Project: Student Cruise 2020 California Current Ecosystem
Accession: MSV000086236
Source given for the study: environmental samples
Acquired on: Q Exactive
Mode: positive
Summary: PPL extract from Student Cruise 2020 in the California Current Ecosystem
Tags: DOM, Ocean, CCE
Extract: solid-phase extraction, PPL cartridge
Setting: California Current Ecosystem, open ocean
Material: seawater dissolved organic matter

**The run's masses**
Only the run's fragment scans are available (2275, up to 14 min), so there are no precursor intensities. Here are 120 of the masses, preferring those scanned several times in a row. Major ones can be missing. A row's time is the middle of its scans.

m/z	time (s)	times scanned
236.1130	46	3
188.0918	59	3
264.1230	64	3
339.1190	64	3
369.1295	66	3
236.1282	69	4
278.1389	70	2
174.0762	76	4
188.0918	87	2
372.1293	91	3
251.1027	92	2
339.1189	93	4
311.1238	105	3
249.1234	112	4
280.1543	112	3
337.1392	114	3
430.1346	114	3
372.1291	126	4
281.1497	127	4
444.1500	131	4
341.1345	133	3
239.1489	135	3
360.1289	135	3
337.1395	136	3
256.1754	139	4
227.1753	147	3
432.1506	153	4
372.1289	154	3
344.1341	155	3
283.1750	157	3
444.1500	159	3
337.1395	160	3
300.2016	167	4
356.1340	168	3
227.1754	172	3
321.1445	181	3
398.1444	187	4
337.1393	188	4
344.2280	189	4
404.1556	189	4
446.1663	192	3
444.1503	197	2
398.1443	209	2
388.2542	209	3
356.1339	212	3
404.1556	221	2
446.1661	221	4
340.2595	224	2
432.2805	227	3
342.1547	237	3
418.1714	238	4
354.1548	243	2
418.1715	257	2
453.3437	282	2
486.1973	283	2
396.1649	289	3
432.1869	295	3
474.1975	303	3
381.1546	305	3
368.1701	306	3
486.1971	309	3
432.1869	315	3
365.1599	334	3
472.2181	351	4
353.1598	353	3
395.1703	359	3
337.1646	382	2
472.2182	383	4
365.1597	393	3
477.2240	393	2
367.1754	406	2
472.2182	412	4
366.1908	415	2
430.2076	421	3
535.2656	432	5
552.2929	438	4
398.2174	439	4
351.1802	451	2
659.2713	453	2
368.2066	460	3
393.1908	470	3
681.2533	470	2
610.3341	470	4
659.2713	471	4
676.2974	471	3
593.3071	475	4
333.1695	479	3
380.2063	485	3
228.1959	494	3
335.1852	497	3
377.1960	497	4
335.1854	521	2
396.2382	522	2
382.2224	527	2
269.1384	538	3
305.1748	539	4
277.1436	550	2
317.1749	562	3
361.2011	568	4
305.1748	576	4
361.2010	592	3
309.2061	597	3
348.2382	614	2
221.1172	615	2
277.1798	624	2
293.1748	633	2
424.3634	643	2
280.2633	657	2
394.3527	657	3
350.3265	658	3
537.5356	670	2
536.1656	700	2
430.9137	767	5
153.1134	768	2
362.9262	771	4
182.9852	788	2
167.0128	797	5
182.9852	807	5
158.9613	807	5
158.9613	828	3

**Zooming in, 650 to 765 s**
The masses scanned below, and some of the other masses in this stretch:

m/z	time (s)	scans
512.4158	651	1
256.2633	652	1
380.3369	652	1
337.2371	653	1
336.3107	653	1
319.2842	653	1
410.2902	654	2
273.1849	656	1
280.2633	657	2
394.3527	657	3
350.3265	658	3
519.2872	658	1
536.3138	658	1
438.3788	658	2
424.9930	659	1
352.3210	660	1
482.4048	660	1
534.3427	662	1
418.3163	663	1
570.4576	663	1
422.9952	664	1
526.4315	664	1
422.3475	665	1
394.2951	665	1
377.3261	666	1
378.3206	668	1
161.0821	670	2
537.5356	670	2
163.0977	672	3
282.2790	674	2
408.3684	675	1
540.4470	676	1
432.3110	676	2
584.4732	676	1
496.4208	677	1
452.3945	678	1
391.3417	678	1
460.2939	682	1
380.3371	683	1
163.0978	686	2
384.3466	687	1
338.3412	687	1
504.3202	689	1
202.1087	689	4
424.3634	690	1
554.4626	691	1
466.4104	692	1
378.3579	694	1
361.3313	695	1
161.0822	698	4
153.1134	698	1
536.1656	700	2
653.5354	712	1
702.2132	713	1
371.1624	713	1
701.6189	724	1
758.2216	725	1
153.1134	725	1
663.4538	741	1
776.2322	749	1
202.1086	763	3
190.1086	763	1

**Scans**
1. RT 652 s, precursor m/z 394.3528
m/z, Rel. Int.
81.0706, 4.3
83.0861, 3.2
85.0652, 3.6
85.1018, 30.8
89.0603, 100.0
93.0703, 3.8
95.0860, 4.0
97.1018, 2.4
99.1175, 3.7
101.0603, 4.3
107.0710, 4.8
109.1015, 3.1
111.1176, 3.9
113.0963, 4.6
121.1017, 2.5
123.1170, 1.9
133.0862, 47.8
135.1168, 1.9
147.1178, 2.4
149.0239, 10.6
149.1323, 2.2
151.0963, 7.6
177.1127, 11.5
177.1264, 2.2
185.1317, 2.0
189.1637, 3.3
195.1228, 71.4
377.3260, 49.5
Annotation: Ion C21H48NO5+, likely [M+NH4]+ of C21H44O5; structure open. Class: Organooxygen compounds.
Possible structures for C21H44O5 [M+NH4]+ (probability): 13% 2-[2-[2-(2-tridecoxyethoxy)ethoxy]ethoxy]ethanol, CCCCCCCCCCCCCOCCOCCOCCOCCO; 6% 2-[2-[2-(2-tridecan-7-yloxyethoxy)ethoxy]ethoxy]ethanol, CCCCCCC(CCCCCC)OCCOCCOCCOCCO; 4% CCCCCCCCCCCC(C)OCCOCCOCCOCCO (in silico); 77% other
Peak assignments: 81.0706 C6H9+; 85.1018 C6H13+; 95.0860 C7H11+; 101.0603 C5H9O2+; 107.0710 C4H11O3+; 113.0963 C7H13O+; 151.0963 C6H15O4+; 195.1228 C8H19O5+

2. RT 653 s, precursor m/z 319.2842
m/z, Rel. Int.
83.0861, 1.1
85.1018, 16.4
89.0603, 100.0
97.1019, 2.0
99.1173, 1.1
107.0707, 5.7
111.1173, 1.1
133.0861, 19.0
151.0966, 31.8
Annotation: [M+H]+ of Triethylene Glycol Monododecyl Ether (C18H38O4); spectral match. CCCCCCCCCCCCOCCOCCOCCO Branching and double-bond position are not determined by this spectrum.
Peak assignments: 85.1018 C6H13+; 97.1019 C7H13+; 99.1173 C7H15+; 107.0707 C4H11O3+; 111.1173 C8H15+; 151.0966 C6H15O4+

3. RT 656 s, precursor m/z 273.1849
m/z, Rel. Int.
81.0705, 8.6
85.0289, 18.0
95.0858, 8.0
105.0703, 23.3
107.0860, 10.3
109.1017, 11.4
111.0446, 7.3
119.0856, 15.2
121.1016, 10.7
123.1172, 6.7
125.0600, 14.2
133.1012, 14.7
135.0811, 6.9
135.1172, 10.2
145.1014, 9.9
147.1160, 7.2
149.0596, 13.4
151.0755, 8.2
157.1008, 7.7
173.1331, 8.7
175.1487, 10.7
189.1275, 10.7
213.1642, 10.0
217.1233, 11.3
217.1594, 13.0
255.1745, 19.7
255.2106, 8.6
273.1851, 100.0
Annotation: The ion is C18H25O2+.
Peak assignments: 81.0705 C6H9+; 85.0289 C4H5O2+; 95.0858 C7H11+; 105.0703 C8H9+; 107.0860 C8H11+; 109.1017 C8H13+; 111.0446 C6H7O2+; 119.0856 C9H11+; 121.1016 C9H13+; 123.1172 C9H15+; 125.0600 C7H9O2+; 133.1012 C10H13+; 135.0811 C9H11O+; 135.1172 C10H15+; 145.1014 C11H13+; 149.0596 C9H9O2+; 151.0755 C9H11O2+; 157.1008 C12H13+; 173.1331 C13H17+; 175.1487 C13H19+; 189.1275 C13H17O+; 213.1642 C16H21+; 217.1233 C14H17O2+; 217.1594 C15H21O+; 255.1745 C18H23O+; 273.1851 C18H25O2+ (precursor)

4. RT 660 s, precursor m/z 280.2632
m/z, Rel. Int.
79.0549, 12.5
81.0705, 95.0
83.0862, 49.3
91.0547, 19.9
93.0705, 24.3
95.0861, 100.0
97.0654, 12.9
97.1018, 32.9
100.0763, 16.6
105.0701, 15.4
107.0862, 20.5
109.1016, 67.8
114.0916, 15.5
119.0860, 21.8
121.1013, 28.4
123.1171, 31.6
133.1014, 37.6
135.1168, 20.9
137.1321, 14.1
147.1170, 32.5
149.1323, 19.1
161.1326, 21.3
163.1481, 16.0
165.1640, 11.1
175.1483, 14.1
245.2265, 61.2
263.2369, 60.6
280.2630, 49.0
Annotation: The ion is C18H34NO+. Class: Fatty Acyls.
Peak assignments: 79.0549 C6H7+; 81.0705 C6H9+; 83.0862 C6H11+; 91.0547 C7H7+; 93.0705 C7H9+; 95.0861 C7H11+; 97.0654 C6H9O+; 97.1018 C7H13+; 100.0763 C5H10NO+; 105.0701 C8H9+; 107.0862 C8H11+; 109.1016 C8H13+; 114.0916 C6H12NO+; 119.0860 C9H11+; 121.1013 C9H13+; 123.1171 C9H15+; 133.1014 C10H13+; 135.1168 C10H15+; 137.1321 C10H17+; 147.1170 C11H15+; 149.1323 C11H17+; 163.1481 C12H19+; 165.1640 C12H21+; 245.2265 C18H29+; 280.2630 C18H34NO+ (precursor)

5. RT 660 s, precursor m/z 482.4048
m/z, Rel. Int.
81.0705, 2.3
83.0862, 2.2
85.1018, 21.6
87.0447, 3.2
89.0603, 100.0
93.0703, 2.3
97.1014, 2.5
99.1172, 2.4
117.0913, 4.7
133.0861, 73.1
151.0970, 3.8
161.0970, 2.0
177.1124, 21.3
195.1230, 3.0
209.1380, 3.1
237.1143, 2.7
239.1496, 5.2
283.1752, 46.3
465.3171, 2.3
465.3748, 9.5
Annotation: Ion C25H56NO7+, likely [M+NH4]+ of C25H52O7; structure open. Class: Organooxygen compounds.
Peak assignments: 85.1018 C6H13+; 117.0913 C6H13O2+; 239.1496 C10H23O6+; 283.1752 C12H27O7+

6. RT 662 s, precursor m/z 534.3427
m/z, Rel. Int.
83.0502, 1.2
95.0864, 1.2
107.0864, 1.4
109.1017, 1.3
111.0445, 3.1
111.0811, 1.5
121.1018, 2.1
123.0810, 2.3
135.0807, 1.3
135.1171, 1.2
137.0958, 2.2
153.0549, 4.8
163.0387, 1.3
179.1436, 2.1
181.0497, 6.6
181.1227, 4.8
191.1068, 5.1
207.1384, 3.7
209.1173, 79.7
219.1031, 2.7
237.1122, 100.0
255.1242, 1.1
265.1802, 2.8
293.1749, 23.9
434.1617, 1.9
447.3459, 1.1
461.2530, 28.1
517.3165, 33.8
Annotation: Ion C30H48NO7+, likely [M+NH4]+ of C30H44O7; structure open.
Peak assignments: 153.0549 C8H9O3+; 181.0497 C9H9O4+; 181.1227 C11H17O2+; 191.1068 C12H15O2+; 209.1173 C12H17O3+; 237.1122 C13H17O4+; 293.1749 C17H25O4+; 517.3165 C30H45O7+

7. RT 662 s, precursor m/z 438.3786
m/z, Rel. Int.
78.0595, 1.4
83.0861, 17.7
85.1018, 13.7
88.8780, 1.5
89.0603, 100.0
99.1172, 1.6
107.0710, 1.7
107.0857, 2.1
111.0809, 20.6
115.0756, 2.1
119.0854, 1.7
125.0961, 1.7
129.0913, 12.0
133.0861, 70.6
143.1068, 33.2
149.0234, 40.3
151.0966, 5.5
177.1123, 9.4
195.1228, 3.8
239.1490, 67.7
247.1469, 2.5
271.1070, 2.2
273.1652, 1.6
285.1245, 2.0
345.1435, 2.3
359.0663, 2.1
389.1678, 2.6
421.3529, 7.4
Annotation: Ion C23H52NO6+, likely [M+NH4]+ of C23H48O6; structure open. Class: Organooxygen compounds.
Possible structures for C23H48O6 [M+NH4]+ (probability): 27% 2-[2-[2-[2-(2-tridecoxyethoxy)ethoxy]ethoxy]ethoxy]ethanol, CCCCCCCCCCCCCOCCOCCOCCOCCOCCO; 73% other
Peak assignments: 83.0861 C6H11+; 85.1018 C6H13+; 111.0809 C7H11O+; 129.0913 C7H13O2+; 143.1068 C8H15O2+; 151.0966 C6H15O4+; 239.1490 C10H23O6+; 421.3529 C23H49O6+

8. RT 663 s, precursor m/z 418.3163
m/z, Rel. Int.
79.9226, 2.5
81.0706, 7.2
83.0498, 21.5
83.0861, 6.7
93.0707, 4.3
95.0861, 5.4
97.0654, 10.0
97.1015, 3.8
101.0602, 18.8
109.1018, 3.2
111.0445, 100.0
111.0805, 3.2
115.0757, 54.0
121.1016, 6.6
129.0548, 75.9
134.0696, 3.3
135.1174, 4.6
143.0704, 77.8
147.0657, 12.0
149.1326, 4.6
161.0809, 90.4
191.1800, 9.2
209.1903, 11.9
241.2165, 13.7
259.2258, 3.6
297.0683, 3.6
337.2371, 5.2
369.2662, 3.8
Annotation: Ion C22H44NO6+, likely [M+NH4]+ of C22H40O6; structure open. Class: Fatty Acyls.
Peak assignments: 81.0706 C6H9+; 83.0498 C5H7O+; 83.0861 C6H11+; 93.0707 C7H9+; 95.0861 C7H11+; 97.0654 C6H9O+; 101.0602 C5H9O2+; 111.0445 C6H7O2+; 115.0757 C6H11O2+; 121.1016 C9H13+; 129.0548 C6H9O3+; 135.1174 C10H15+; 143.0704 C7H11O3+; 147.0657 C6H11O4+; 149.1326 C11H17+; 161.0809 C7H13O4+; 191.1800 C14H23+; 209.1903 C14H25O+; 241.2165 C15H29O2+

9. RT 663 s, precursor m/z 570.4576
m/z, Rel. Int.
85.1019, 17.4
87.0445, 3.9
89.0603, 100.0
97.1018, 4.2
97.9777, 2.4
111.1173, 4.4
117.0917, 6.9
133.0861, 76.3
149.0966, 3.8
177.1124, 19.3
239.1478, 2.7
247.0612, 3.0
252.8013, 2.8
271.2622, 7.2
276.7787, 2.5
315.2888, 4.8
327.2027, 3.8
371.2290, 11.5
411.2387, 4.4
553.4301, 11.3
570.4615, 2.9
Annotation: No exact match. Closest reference: Polidocanol, CCCCCCCCCCCCOCCOCCOCCOCCOCCOCCOCCOCCOCCO ([M+NH4]+ 600.4681), shifted by -30.0106 (-CH2O). 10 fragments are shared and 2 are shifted. Ion C29H64NO9+, neutral C29H60O9. The formula is firmer than the structure.
Peak assignments: 85.1019 C6H13+; 87.0445 C4H7O2+; 89.0603 C4H9O2+; 97.1018 C7H13+; 111.1173 C8H15+; 117.0917 C6H13O2+; 133.0861 C6H13O3+; 177.1124 C8H17O4+; 327.2027 C14H31O8+; 371.2290 C16H35O9+; 570.4615 C29H64NO9+ (precursor)

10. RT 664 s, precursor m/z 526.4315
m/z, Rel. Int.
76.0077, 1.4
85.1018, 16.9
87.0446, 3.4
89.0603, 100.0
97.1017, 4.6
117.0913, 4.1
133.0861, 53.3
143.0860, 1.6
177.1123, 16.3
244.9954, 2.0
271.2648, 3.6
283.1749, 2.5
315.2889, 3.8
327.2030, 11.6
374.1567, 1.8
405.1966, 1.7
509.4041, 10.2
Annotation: Ion C27H60NO8+, likely [M+NH4]+ of C27H56O8; structure open. Class: Organooxygen compounds.
Possible structures for C27H56O8 [M+NH4]+ (probability): 19% CCCCCCCCCCCCCOCCOCCOCCOCCOCCOCCOCCO; 10% CCCCCCCCCCCC(C)OCCOCCOCCOCCOCCOCCOCCO (in silico); 71% other
Peak assignments: 85.1018 C6H13+; 97.1017 C7H13+; 117.0913 C6H13O2+; 327.2030 C14H31O8+

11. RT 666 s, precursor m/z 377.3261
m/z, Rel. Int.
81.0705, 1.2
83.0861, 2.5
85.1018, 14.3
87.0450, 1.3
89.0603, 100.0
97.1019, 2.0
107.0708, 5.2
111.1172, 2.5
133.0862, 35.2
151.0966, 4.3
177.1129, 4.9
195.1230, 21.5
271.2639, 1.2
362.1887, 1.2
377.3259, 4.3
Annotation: The ion is C21H45O5+. Class: Organooxygen compounds.
Peak assignments: 85.1018 C6H13+; 107.0708 C4H11O3+; 151.0966 C6H15O4+; 195.1230 C8H19O5+; 377.3259 C21H45O5+ (precursor)

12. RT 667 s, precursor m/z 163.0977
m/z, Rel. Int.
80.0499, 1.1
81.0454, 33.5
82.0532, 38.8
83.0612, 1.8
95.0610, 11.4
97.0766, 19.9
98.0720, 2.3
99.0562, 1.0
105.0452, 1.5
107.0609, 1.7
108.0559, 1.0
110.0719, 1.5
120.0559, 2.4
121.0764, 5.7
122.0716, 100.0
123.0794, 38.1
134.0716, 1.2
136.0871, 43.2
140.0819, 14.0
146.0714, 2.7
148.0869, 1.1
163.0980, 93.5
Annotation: The ion is C8H11N4+.
Peak assignments: 81.0454 C4H5N2+; 95.0610 C5H7N2+; 97.0766 C5H9N2+; 121.0764 C7H9N2+; 122.0716 C6H8N3+; 123.0794 C6H9N3+•; 136.0871 C7H10N3+; 163.0980 C8H11N4+ (precursor)

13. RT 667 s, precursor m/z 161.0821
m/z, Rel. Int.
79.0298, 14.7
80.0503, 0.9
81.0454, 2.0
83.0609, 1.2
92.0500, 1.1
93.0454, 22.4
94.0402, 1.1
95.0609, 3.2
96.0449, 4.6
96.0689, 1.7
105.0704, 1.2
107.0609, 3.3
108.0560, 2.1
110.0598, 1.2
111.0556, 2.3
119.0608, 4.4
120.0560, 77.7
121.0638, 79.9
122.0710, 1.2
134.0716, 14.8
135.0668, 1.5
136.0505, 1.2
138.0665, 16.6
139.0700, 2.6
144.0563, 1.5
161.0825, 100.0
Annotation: The ion is C8H9N4+.
Peak assignments: 79.0298 C4H3N2+; 93.0454 C5H5N2+; 95.0609 C5H7N2+; 107.0609 C6H7N2+; 119.0608 C7H7N2+; 120.0560 C6H6N3+; 121.0638 C6H7N3+•; 134.0716 C7H8N3+; 161.0825 C8H9N4+ (precursor)

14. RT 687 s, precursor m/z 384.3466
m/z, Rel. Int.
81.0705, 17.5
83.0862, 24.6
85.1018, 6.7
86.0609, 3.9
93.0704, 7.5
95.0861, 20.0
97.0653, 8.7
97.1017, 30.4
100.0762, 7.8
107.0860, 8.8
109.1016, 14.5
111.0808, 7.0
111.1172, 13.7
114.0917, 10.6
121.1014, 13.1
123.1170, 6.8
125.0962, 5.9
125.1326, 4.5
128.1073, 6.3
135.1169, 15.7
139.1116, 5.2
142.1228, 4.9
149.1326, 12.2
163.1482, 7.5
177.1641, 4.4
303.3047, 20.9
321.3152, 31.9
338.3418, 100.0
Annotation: Ion C23H46NO3+, likely [M+H]+ of C23H45NO3; structure open.
Possible structures for C23H45NO3 [M+H]+ (probability): 14% 23-amino-23-oxotricosanoic acid, NC(=O)CCCCCCCCCCCCCCCCCCCCCC(=O)O; 86% other
Peak assignments: 81.0705 C6H9+; 83.0862 C6H11+; 85.1018 C6H13+; 93.0704 C7H9+; 95.0861 C7H11+; 97.0653 C6H9O+; 97.1017 C7H13+; 100.0762 C5H10NO+; 107.0860 C8H11+; 109.1016 C8H13+; 111.0808 C7H11O+; 111.1172 C8H15+; 114.0917 C6H12NO+; 121.1014 C9H13+; 123.1170 C9H15+; 125.0962 C8H13O+; 125.1326 C9H17+; 128.1073 C7H14NO+; 135.1169 C10H15+; 139.1116 C9H15O+; 142.1228 C8H16NO+; 149.1326 C11H17+; 163.1482 C12H19+; 177.1641 C13H21+; 303.3047 C22H39+; 321.3152 C22H41O+; 338.3418 C22H44NO+

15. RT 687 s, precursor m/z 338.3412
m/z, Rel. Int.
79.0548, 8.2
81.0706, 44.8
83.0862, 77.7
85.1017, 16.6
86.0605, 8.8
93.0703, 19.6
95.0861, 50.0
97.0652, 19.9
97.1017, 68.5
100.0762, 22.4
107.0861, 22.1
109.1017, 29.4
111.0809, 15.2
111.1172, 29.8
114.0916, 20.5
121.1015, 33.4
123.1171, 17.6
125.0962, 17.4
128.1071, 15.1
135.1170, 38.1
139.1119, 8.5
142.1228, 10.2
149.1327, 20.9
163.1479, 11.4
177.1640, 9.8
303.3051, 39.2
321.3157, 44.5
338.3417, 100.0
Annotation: The ion is C22H44NO+. Class: Fatty Acyls.
Peak assignments: 79.0548 C6H7+; 81.0706 C6H9+; 83.0862 C6H11+; 85.1017 C6H13+; 86.0605 C4H8NO+; 93.0703 C7H9+; 95.0861 C7H11+; 97.0652 C6H9O+; 97.1017 C7H13+; 100.0762 C5H10NO+; 107.0861 C8H11+; 109.1017 C8H13+; 111.0809 C7H11O+; 111.1172 C8H15+; 114.0916 C6H12NO+; 121.1015 C9H13+; 123.1171 C9H15+; 125.0962 C8H13O+; 128.1071 C7H14NO+; 135.1170 C10H15+; 139.1119 C9H15O+; 142.1228 C8H16NO+; 149.1327 C11H17+; 163.1479 C12H19+; 177.1640 C13H21+; 303.3051 C22H39+; 321.3157 C22H41O+; 338.3417 C22H44NO+ (precursor)

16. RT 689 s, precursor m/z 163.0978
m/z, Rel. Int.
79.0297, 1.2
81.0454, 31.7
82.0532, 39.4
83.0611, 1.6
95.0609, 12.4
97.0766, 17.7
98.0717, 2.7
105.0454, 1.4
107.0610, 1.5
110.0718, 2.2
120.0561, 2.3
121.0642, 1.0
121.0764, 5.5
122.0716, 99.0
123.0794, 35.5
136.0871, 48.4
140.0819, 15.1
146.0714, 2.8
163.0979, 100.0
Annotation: The ion is C8H11N4+.
Peak assignments: 81.0454 C4H5N2+; 95.0609 C5H7N2+; 97.0766 C5H9N2+; 121.0764 C7H9N2+; 122.0716 C6H8N3+; 123.0794 C6H9N3+•; 136.0871 C7H10N3+; 163.0979 C8H11N4+ (precursor)

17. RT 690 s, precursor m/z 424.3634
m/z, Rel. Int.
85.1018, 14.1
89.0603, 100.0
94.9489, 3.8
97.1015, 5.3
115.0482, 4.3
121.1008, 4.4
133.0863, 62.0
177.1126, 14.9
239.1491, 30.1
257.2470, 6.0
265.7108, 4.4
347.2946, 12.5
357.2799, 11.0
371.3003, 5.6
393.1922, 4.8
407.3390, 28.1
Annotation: [M+NH4]+ of C22H46O6: Laureth-5, CCCCCCCCCCCCOCCOCCOCCOCCOCCO, or an isomer much like it. Class: Organooxygen compounds.
Possible structures for C22H46O6 [M+NH4]+ (probability): 40% Laureth-5, CCCCCCCCCCCCOCCOCCOCCOCCOCCO; 60% other
Peak assignments: 85.1018 C6H13+; 97.1015 C7H13+; 121.1008 C9H13+; 239.1491 C10H23O6+; 407.3390 C22H47O6+

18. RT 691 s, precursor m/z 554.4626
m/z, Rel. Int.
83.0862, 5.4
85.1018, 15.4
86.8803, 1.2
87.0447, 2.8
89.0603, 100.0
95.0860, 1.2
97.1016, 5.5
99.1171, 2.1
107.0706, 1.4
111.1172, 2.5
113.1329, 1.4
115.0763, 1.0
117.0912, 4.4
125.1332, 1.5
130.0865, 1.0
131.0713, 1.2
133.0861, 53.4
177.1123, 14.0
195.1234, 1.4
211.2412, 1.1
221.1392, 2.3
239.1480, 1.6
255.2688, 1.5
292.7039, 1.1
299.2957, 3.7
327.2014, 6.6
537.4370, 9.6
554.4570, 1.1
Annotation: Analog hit: Polidocanol | CCCCCCCCCCCCOCCOCCOCCOCCOCCOCCOCCOCCOCCO | [M+NH4]+ | delta -46.0055 | -CH2O2. (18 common, 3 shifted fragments) Likely C29H60O8, observed as [M+NH4]+. The formula is firmer than the structure.
Peak assignments: 83.0862 C6H11+; 85.1018 C6H13+; 87.0447 C4H7O2+; 97.1016 C7H13+; 99.1171 C7H15+; 107.0706 C4H11O3+; 111.1172 C8H15+; 113.1329 C8H17+; 117.0912 C6H13O2+; 125.1332 C9H17+; 131.0713 C6H11O3+; 195.1234 C8H19O5+; 255.2688 C17H35O+; 327.2014 C14H31O8+; 537.4370 C29H61O8+

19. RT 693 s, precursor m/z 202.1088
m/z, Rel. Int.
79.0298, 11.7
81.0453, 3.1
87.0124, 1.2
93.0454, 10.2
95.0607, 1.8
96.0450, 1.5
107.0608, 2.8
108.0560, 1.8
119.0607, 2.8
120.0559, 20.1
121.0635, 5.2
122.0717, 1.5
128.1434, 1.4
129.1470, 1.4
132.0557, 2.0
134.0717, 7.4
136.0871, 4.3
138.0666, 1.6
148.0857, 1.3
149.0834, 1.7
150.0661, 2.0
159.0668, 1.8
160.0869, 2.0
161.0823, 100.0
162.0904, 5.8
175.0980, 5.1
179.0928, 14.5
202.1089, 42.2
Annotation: The ion is C10H12N5+.
Peak assignments: 79.0298 C4H3N2+; 93.0454 C5H5N2+; 120.0559 C6H6N3+; 134.0717 C7H8N3+; 136.0871 C7H10N3+; 161.0823 C8H9N4+; 175.0980 C9H11N4+; 202.1089 C10H12N5+ (precursor)

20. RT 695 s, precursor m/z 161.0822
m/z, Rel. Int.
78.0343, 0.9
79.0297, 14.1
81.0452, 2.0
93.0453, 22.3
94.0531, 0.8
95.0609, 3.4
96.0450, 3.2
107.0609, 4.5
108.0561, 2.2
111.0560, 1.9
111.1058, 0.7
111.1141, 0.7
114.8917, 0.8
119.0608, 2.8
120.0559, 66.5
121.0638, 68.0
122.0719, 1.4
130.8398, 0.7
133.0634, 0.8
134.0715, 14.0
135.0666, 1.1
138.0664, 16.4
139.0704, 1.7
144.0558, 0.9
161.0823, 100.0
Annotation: The ion is C8H9N4+.
Peak assignments: 79.0297 C4H3N2+; 93.0453 C5H5N2+; 95.0609 C5H7N2+; 107.0609 C6H7N2+; 119.0608 C7H7N2+; 120.0559 C6H6N3+; 121.0638 C6H7N3+•; 134.0715 C7H8N3+; 161.0823 C8H9N4+ (precursor)

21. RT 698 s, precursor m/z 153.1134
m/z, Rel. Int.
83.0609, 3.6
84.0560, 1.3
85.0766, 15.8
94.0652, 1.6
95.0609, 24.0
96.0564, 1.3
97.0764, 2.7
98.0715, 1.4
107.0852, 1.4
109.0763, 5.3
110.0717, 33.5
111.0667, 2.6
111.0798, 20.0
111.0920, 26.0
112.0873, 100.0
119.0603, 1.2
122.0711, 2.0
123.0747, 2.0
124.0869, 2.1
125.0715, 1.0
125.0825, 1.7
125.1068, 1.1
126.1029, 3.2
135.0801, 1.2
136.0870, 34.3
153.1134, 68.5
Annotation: The ion is C7H13N4+.
Peak assignments: 85.0766 C4H9N2+; 95.0609 C5H7N2+; 109.0763 C6H9N2+; 110.0717 C5H8N3+; 111.0920 C6H11N2+; 112.0873 C5H10N3+; 136.0870 C7H10N3+; 153.1134 C7H13N4+ (precursor)

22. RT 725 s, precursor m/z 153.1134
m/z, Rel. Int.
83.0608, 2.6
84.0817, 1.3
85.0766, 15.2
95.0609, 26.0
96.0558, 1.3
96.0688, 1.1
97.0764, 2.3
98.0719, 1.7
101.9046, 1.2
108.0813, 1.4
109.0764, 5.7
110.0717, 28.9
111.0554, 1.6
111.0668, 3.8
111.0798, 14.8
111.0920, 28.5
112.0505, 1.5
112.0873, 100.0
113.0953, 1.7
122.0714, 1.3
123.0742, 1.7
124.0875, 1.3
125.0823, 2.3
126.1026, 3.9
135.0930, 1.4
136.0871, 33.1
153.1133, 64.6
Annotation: The ion is C7H13N4+.
Peak assignments: 85.0766 C4H9N2+; 95.0609 C5H7N2+; 109.0764 C6H9N2+; 110.0717 C5H8N3+; 111.0920 C6H11N2+; 112.0873 C5H10N3+; 136.0871 C7H10N3+; 153.1133 C7H13N4+ (precursor)

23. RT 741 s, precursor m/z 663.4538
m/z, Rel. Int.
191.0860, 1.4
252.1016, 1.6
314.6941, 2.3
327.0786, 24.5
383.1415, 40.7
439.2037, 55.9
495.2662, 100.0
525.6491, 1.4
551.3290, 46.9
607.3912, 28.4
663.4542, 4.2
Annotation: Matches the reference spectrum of Tris(2,4-di-tert-butylphenyl)phosphate. Formula C42H63O4P, ion [M+H]+, structure CC(C)(C)c1ccc(OP(=O)(Oc2ccc(C(C)(C)C)cc2C(C)(C)C)Oc2ccc(C(C)(C)C)cc2C(C)(C)C)c(C(C)(C)C)c1. Compound class: Organic acids and derivatives > Organic phosphoric acids and derivatives.
Peak assignments: 383.1415 C22H24O4P+; 439.2037 C26H32O4P+; 495.2662 C30H40O4P+; 551.3290 C34H48O4P+; 607.3912 C38H56O4P+; 663.4542 C42H64O4P+ (precursor)

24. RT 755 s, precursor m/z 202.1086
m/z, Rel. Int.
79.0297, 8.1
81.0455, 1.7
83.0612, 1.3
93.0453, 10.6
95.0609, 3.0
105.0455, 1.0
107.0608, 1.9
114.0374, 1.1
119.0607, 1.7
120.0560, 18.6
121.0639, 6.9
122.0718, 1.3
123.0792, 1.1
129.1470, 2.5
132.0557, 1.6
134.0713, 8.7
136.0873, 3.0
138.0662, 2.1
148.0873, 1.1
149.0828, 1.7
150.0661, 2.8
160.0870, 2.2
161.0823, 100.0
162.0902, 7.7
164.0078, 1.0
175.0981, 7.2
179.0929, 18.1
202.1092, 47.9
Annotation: The ion is C10H12N5+.
Peak assignments: 79.0297 C4H3N2+; 93.0453 C5H5N2+; 120.0560 C6H6N3+; 134.0713 C7H8N3+; 161.0823 C8H9N4+; 175.0981 C9H11N4+; 202.1092 C10H12N5+ (precursor)

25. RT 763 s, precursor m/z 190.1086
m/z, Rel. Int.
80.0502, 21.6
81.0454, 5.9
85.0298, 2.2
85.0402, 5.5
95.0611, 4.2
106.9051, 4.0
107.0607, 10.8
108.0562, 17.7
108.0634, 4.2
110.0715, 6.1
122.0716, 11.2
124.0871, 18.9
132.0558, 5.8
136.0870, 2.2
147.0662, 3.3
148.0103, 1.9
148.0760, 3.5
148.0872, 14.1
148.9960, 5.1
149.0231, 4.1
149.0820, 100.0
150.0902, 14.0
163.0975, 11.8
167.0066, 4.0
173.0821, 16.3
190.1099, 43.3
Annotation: The ion is C9H12N5+.
Peak assignments: 80.0502 C5H6N+; 81.0454 C4H5N2+; 95.0611 C5H7N2+; 107.0607 C6H7N2+; 108.0562 C5H6N3+; 110.0715 C5H8N3+; 122.0716 C6H8N3+; 124.0871 C6H10N3+; 132.0558 C7H6N3+; 148.0872 C8H10N3+; 149.0820 C7H9N4+; 150.0902 C7H10N4+•; 163.0975 C8H11N4+; 173.0821 C9H9N4+; 190.1099 C9H12N5+ (precursor)

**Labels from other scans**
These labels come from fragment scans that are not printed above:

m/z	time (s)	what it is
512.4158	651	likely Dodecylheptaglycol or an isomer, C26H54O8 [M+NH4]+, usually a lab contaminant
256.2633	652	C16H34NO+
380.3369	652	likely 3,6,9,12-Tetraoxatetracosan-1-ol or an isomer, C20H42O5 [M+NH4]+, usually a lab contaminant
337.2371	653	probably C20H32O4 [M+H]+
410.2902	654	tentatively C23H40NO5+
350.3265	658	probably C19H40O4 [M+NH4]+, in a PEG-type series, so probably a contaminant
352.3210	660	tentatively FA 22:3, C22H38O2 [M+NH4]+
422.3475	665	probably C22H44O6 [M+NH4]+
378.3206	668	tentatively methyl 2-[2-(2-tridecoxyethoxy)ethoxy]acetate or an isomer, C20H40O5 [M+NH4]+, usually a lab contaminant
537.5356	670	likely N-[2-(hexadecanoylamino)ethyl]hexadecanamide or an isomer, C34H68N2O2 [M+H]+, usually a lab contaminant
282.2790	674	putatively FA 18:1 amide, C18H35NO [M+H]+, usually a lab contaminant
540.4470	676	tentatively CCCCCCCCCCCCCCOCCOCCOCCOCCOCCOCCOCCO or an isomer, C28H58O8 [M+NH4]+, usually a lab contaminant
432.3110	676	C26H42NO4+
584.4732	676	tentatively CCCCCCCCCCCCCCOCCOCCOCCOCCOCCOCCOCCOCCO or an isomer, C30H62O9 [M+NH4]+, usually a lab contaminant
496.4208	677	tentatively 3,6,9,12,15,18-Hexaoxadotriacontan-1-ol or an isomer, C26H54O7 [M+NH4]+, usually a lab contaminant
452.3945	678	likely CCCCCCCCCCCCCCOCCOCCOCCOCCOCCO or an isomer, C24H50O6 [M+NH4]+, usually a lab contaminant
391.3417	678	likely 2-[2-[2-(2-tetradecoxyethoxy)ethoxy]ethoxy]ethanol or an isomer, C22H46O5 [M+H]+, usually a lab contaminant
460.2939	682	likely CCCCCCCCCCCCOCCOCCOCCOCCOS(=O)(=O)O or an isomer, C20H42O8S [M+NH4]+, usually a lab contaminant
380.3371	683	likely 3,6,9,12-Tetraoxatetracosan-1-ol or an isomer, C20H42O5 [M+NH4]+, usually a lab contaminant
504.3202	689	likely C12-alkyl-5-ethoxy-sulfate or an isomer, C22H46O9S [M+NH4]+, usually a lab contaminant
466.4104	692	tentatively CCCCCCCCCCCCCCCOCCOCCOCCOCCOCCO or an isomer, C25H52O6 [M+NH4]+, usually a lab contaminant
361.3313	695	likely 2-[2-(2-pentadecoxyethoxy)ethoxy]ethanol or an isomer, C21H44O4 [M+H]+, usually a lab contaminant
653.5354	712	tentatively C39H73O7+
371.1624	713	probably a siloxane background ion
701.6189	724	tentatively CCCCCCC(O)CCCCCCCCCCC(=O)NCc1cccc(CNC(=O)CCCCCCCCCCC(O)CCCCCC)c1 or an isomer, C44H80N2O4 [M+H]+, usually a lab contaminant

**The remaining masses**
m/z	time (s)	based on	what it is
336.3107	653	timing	probably [M+NH4]+ of the molecule that gives 319.2842 (putatively Triethylene Glycol Monododecyl Ether or an isomer), usually a lab contaminant
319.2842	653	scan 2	putatively Triethylene Glycol Monododecyl Ether or an isomer, C18H38O4 [M+H]+, usually a lab contaminant
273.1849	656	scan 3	C18H25O2+
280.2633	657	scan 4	C18H34NO+
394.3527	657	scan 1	probably C21H44O5 [M+NH4]+, in a PEG-type series, so probably a contaminant
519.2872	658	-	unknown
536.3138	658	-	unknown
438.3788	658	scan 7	probably C23H48O6 [M+NH4]+, in a PEG-type series, so probably a contaminant
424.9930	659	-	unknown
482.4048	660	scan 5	probably C25H52O7 [M+NH4]+, in a PEG-type series, so probably a contaminant
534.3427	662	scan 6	probably C30H44O7 [M+NH4]+
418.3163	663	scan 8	probably C22H40O6 [M+NH4]+
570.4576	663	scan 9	probably C29H60O9 [M+NH4]+, in a PEG-type series, so probably a contaminant
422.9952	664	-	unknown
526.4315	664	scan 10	probably C27H56O8 [M+NH4]+, in a PEG-type series, so probably a contaminant
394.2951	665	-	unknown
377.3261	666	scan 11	C21H45O5+
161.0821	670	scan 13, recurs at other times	C8H9N4+ (perhaps background, or a peak's tail)
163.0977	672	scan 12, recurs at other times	C8H11N4+ (perhaps background, or a peak's tail)
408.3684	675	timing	probably [M+NH4]+ of the molecule that gives 391.3417 (C22H46O5), usually a lab contaminant
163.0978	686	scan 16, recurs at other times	C8H11N4+ (perhaps background, or a peak's tail)
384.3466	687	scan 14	probably C23H45NO3 [M+H]+
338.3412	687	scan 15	C22H44NO+
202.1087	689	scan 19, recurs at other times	C10H12N5+ (perhaps background, or a peak's tail)
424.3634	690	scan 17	Laureth-5 or an isomer, C22H46O6 [M+NH4]+, usually a lab contaminant
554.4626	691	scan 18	probably C29H60O8 [M+NH4]+, in a PEG-type series, so probably a contaminant
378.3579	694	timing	probably [M+NH4]+ of the molecule that gives 361.3313 (likely 2-[2-(2-pentadecoxyethoxy)ethoxy]ethanol or an isomer), usually a lab contaminant
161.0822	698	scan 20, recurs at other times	C8H9N4+ (perhaps background, or a peak's tail)
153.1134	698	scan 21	C7H13N4+
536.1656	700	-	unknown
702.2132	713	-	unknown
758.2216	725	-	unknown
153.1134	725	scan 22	C7H13N4+
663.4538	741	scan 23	putatively Tris(2,4-di-tert-butylphenyl)phosphate, C42H63O4P [M+H]+, usually a lab contaminant
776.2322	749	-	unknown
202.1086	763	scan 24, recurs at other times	C10H12N5+ (perhaps background, or a peak's tail)
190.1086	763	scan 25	C9H12N5+

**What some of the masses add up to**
- At 653 s, 2 masses probably come from one molecule, putatively Triethylene Glycol Monododecyl Ether or an isomer (C18H38O4), usually a lab contaminant: 319.2842 [M+H]+ and 336.3107 [M+NH4]+.
- At 678 s, 2 masses probably come from one molecule, likely 2-[2-[2-(2-tetradecoxyethoxy)ethoxy]ethoxy]ethanol or an isomer (C22H46O5), usually a lab contaminant: 391.3417 [M+H]+ and 408.3684 [M+NH4]+.
- At 695 s, 2 masses probably come from one molecule, likely 2-[2-(2-pentadecoxyethoxy)ethoxy]ethanol or an isomer (C21H44O4), usually a lab contaminant: 361.3313 [M+H]+ and 378.3579 [M+NH4]+.